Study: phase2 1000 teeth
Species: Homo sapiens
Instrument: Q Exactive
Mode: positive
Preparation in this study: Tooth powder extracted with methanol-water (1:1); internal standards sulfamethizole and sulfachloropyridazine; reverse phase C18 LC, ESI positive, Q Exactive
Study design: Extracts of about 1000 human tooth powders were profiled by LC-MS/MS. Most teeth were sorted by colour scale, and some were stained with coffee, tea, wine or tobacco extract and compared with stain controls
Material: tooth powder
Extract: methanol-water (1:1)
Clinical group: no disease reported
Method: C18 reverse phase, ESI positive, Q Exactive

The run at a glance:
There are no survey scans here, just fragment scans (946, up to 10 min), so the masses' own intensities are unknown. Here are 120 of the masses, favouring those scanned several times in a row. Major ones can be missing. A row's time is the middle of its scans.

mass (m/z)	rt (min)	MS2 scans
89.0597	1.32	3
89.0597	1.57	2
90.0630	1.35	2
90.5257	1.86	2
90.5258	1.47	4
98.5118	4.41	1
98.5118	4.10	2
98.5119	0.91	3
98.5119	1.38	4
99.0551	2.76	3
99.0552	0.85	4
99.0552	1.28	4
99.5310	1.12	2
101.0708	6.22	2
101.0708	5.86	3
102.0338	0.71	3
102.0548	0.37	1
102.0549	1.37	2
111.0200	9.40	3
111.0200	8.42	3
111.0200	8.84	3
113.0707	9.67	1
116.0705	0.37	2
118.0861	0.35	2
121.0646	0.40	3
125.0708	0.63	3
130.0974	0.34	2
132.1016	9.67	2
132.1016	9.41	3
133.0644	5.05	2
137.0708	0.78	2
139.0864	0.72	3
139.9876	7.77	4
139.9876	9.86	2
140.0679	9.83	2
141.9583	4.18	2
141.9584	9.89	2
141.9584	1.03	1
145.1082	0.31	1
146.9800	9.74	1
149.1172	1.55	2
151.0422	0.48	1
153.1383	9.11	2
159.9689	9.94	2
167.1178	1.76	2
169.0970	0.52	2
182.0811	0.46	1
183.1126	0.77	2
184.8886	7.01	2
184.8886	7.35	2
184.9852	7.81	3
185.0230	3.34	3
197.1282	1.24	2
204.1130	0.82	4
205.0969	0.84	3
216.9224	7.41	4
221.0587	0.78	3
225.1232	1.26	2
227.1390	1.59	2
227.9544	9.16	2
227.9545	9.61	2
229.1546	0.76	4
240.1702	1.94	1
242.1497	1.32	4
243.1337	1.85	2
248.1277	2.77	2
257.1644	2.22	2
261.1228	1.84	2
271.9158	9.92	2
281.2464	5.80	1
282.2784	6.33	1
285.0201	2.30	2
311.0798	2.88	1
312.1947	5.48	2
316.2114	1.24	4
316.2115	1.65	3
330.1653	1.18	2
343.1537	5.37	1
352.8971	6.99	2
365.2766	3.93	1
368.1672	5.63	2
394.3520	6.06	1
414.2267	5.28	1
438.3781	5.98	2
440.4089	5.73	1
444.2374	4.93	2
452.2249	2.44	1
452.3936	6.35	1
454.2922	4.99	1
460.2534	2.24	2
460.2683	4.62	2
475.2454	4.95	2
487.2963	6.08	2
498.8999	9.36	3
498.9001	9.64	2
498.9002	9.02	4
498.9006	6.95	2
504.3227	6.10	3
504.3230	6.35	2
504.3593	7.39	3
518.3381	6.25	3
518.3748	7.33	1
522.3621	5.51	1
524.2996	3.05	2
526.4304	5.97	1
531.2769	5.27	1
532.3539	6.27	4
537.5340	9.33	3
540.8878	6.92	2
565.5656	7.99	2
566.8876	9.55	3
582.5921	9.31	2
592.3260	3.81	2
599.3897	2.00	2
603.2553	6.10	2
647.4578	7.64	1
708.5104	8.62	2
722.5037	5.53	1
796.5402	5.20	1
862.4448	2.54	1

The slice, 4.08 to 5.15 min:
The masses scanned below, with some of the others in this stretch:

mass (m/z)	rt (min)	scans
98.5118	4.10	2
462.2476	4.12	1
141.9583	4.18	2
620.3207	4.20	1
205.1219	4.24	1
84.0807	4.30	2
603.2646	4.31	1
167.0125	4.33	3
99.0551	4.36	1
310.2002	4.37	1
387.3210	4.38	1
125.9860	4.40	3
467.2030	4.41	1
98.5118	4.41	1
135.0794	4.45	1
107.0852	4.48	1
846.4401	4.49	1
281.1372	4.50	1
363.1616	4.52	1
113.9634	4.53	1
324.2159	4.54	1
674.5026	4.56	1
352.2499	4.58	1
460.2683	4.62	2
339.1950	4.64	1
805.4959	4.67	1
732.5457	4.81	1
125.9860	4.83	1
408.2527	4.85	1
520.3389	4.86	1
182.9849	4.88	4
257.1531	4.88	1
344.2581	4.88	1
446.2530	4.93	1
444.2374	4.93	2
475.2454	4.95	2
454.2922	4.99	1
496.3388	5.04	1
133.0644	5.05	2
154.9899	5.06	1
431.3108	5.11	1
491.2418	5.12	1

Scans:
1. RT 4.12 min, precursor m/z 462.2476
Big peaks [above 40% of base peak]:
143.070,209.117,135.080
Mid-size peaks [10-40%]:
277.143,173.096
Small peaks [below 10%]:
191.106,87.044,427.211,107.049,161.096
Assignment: Composition C25H36NO7+; not identified further. Confidence 1.00. Likely class: Benzene and substituted derivatives.
Annotated peaks:
87.044 = C4H7O2+
135.080 = C9H11O+
143.070 = C7H11O3+
173.096 = C12H13O+
191.106 = C12H15O2+
209.117 = C12H17O3+
277.143 = C16H21O4+

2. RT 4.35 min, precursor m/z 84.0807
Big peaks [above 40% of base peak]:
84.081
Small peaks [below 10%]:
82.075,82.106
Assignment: Composition C5H10N+; not identified further. A better scan would help confirm this.

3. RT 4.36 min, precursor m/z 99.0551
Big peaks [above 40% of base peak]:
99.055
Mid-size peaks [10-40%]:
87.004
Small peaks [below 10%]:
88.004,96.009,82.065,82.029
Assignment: Composition C4H7N2O+; not identified further. A better scan would help confirm this.

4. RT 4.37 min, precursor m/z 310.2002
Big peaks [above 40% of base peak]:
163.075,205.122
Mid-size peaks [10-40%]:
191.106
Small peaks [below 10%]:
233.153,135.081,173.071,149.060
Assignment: Ranked ion formulas (unconfirmed): C17H28NO4+ 0.85. Under C17H28NO4+: assigned ions: 233.153 C15H21O2+, 205.122 C13H17O2+, 191.106 C12H15O2+, 163.075 C10H11O2+.

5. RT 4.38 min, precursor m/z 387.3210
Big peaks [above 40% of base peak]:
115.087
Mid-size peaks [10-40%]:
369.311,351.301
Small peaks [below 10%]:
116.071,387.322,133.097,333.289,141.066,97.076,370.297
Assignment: [M+H]+ of C21H42N2O4; a weak lead is 3-hydroxyhexadecanoyl ornithine, CCCCCCCCCCCCCC(O)CC(=O)NC(CCCN)C(=O)O or something close to it. Confidence 0.62. Likely class: Carboxylic acids and derivatives.
Annotated peaks:
115.087 = C5H11N2O+
116.071 = C5H10NO2+
351.301 = C21H39N2O2+ (loss of 2 H2O)
369.311 = C21H41N2O3+ (loss of H2O)
387.322 = C21H43N2O4+ precursor

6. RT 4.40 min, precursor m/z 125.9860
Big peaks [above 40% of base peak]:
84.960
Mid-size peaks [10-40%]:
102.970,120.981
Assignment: Probably not a sample metabolite as such: calcium adduct ion, CaC3H4NO2+. Confidence 0.65.

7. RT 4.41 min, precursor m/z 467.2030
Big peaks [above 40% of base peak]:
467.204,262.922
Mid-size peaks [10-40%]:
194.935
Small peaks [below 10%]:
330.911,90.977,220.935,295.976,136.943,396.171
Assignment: Tentative composition C25H32NaO7+. This ion alone may not settle the call.

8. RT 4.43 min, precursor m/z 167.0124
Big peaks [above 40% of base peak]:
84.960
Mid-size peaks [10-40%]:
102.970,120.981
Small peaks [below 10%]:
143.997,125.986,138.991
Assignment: Reads as inorganic or metal-containing ion. Confidence 0.80.

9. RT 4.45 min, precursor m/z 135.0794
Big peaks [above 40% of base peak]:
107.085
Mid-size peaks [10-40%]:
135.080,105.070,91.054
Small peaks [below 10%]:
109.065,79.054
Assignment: C9H11O+; most likely C9H10O as [M+H]+. No structure assigned. Confidence 0.88. Likely class: Benzene and substituted derivatives.
Chance of each structure for C9H10O [M+H]+:
3,4-Dimethylbenzaldehyde, Cc1ccc(C=O)cc1C, p=0.15
2,4-Dimethylbenzaldehyde, Cc1ccc(C=O)c(C)c1, p=0.07
3,5-Dimethylbenzaldehyde, Cc1cc(C)cc(C=O)c1, p=0.04
something else, p=0.74
Annotated peaks:
91.054 = C7H7+ (loss of C2H4O)
105.070 = C8H9+ (loss of CH2O)
107.085 = C8H11+ (loss of CO)
109.065 = C7H9O+ (loss of C2H2)
135.080 = C9H11O+ precursor

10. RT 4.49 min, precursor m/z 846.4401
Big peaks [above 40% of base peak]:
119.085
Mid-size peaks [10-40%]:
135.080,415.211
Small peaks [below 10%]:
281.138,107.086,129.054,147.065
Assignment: Tentative composition C48H64NO12+. This ion alone may not settle the call. Confidence 0.63.
Annotated peaks:
119.085 = C9H11+
135.080 = C9H11O+
281.138 = C15H21O5+
415.211 = C24H31O6+

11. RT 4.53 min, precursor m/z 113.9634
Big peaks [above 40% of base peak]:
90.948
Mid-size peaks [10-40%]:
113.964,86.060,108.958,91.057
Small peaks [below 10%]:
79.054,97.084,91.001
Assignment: Unassigned.

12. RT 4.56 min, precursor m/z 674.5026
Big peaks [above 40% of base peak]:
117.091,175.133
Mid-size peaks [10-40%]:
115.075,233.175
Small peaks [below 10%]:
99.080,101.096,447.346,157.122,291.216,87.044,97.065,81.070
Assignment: Likely PPG (11), CC(O)COC(C)COC(C)COC(C)COC(C)COC(C)COC(C)COC(C)COC(C)COC(C)COC(C)CO (C33H68O12, [M+NH4]+). Confidence 0.71. Likely class: Organooxygen compounds.
Chance of each structure for C33H68O12 [M+NH4]+:
PPG (11), CC(O)COC(C)COC(C)COC(C)COC(C)COC(C)COC(C)COC(C)COC(C)COC(C)COC(C)CO, p=0.71
something else, p=0.29
Annotated peaks:
99.080 = C6H11O+
101.096 = C6H13O+
115.075 = C6H11O2+
117.091 = C6H13O2+
175.133 = C9H19O3+
233.175 = C12H25O4+

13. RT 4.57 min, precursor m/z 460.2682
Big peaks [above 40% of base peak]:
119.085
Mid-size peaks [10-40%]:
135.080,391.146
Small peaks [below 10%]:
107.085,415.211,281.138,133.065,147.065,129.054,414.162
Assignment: Tentatively N=C(N)c1ccc(OCCCC2CCN(CCCOc3ccc(C(=N)N)cc3)CC2)cc1 (C25H35N5O2, [M+Na]+). A better scan would help confirm this. Confidence 0.59.
Chance of each structure for C25H35N5O2 [M+Na]+:
N=C(N)c1ccc(OCCCC2CCN(CCCOc3ccc(C(=N)N)cc3)CC2)cc1, p=0.59
something else, p=0.41
Annotated peaks:
107.085 = C8H11+
119.085 = C9H11+
135.080 = C9H11O+

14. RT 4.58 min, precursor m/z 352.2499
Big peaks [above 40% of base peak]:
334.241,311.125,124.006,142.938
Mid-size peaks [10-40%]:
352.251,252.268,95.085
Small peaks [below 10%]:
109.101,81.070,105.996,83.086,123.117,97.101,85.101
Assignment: Tentative composition C17H38NO4S+. Confidence 0.52.
Chance of each structure for C17H37NO4S [M+H]+:
Capnine, CC(C)CCCCCCCCCCCC(O)C(N)CS(=O)(=O)O, p=0.29
something else, p=0.71
Annotated peaks:
81.070 = C6H9+
83.086 = C6H11+
95.085 = C7H11+
105.996 = C2H4NO2S+
109.101 = C8H13+
123.117 = C9H15+
124.006 = C2H6NO3S+
252.268 = C17H34N+
334.241 = C17H36NO3S+ (loss of H2O)
352.251 = C17H38NO4S+ precursor

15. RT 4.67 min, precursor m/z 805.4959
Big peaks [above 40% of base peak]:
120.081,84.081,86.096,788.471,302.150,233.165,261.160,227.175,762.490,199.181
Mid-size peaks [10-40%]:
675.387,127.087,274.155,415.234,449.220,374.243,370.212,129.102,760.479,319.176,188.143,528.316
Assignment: Tentative composition C43H65N8O7+. Confidence 0.80.
Annotated peaks:
84.081 = C5H10N+
86.096 = C5H12N+
120.081 = C8H10N+
127.087 = C6H11N2O+
129.102 = C6H13N2O+
188.143 = C13H18N+
199.181 = C11H23N2O+
227.175 = C12H23N2O2+
233.165 = C14H21N2O+
261.160 = C15H21N2O2+
274.155 = C15H20N3O2+
302.150 = C16H20N3O3+
319.176 = C16H23N4O3+
370.212 = C21H28N3O3+
374.243 = C21H32N3O3+
675.387 = C37H51N6O6+
762.490 = C42H64N7O6+ (loss of HNCO)
788.471 = C43H62N7O7+ (loss of NH3)

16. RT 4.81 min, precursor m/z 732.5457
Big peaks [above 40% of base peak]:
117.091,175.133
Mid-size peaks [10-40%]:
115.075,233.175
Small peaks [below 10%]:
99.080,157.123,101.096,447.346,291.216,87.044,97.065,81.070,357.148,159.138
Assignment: Likely PPG (12), CC(O)COC(C)COC(C)COC(C)COC(C)COC(C)COC(C)COC(C)COC(C)COC(C)COC(C)COC(C)CO (C36H74O13, [M+NH4]+). Confidence 0.89. Likely class: Organooxygen compounds.
Chance of each structure for C36H74O13 [M+NH4]+:
PPG (12), CC(O)COC(C)COC(C)COC(C)COC(C)COC(C)COC(C)COC(C)COC(C)COC(C)COC(C)COC(C)CO, p=0.89
something else, p=0.11
Annotated peaks:
87.044 = C4H7O2+
99.080 = C6H11O+
101.096 = C6H13O+
115.075 = C6H11O2+
117.091 = C6H13O2+
157.123 = C9H17O2+
175.133 = C9H19O3+
233.175 = C12H25O4+
291.216 = C15H31O5+

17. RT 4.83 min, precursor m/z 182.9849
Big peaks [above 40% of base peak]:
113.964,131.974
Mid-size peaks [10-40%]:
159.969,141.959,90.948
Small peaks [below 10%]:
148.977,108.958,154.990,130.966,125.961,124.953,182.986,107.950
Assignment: Probably not a sample metabolite as such: iron adduct ion, FeC5H7N2O2+. Confidence 0.91.

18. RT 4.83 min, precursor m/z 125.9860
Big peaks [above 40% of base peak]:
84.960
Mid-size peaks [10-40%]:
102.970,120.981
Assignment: Probably not a sample metabolite as such: calcium adduct ion, CaC3H4NO2+. Confidence 0.65.

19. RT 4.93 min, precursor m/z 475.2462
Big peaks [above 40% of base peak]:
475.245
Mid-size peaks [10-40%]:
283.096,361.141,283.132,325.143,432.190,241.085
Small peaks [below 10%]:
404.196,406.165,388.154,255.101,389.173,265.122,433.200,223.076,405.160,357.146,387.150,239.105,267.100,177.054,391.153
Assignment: Losses from the precursor: C3H6 to 433.200. Ranked ion formulas (unconfirmed): C22H39N2O7S+ 0.11.

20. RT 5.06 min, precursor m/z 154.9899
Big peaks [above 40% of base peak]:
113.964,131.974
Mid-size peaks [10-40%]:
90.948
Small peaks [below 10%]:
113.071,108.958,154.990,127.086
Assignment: Reads as inorganic or metal-containing ion. Confidence 0.80.

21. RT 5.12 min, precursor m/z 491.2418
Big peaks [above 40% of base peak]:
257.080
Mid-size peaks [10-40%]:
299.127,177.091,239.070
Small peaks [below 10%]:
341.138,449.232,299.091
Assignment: C30H35O6+; most likely C30H34O6 as [M+H]+. No structure assigned. Confidence 0.76.
Annotated peaks:
177.091 = C11H13O2+
239.070 = C15H11O3+
257.080 = C15H13O4+
299.127 = C18H19O4+
341.138 = C20H21O5+

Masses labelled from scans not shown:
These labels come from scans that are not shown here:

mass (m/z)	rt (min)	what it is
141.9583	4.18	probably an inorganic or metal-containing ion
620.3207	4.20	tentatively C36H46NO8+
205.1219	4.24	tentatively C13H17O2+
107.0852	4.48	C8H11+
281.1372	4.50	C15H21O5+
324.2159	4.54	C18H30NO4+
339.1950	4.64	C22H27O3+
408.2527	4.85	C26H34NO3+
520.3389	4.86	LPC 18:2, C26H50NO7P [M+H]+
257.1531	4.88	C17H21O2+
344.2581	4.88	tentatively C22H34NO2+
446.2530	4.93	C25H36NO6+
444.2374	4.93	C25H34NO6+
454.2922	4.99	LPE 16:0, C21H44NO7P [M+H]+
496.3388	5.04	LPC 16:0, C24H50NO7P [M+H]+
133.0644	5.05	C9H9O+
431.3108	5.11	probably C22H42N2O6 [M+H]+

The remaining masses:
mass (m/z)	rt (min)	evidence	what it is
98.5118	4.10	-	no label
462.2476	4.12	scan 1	C25H36NO7+
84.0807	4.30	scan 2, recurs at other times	probably C5H10N+ (perhaps background, or a peak's tail)
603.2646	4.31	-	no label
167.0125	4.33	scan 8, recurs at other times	probably an inorganic or metal-containing ion (perhaps background, or a peak's tail)
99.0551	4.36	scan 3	probably C4H7N2O+
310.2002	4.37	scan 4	no label
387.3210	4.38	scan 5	tentatively 3-hydroxyhexadecanoyl ornithine or an isomer, C21H42N2O4 [M+H]+
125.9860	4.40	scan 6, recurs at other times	probably a calcium adduct ion (perhaps background, or a peak's tail)
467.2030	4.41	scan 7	tentatively C25H32NaO7+
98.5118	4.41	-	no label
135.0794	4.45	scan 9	probably C9H10O [M+H]+
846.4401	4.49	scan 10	tentatively C48H64NO12+
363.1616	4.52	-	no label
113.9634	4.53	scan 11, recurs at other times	no label (perhaps background, or a peak's tail)
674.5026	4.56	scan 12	likely PPG (11), C33H68O12 [M+NH4]+, usually a lab contaminant
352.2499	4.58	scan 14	tentatively C17H38NO4S+
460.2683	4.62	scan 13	tentatively N=C(N)c1ccc(OCCCC2CCN(CCCOc3ccc(C(=N)N)cc3)CC2)cc1, C25H35N5O2 [M+Na]+
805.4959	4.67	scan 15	tentatively C43H65N8O7+
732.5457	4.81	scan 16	likely PPG (12), C36H74O13 [M+NH4]+, usually a lab contaminant
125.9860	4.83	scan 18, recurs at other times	probably a calcium adduct ion (perhaps background, or a peak's tail)
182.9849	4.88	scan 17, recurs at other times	probably an iron adduct ion (perhaps background, or a peak's tail)
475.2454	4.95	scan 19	no label
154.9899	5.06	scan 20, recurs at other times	probably an inorganic or metal-containing ion (perhaps background, or a peak's tail)
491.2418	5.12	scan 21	probably C30H34O6 [M+H]+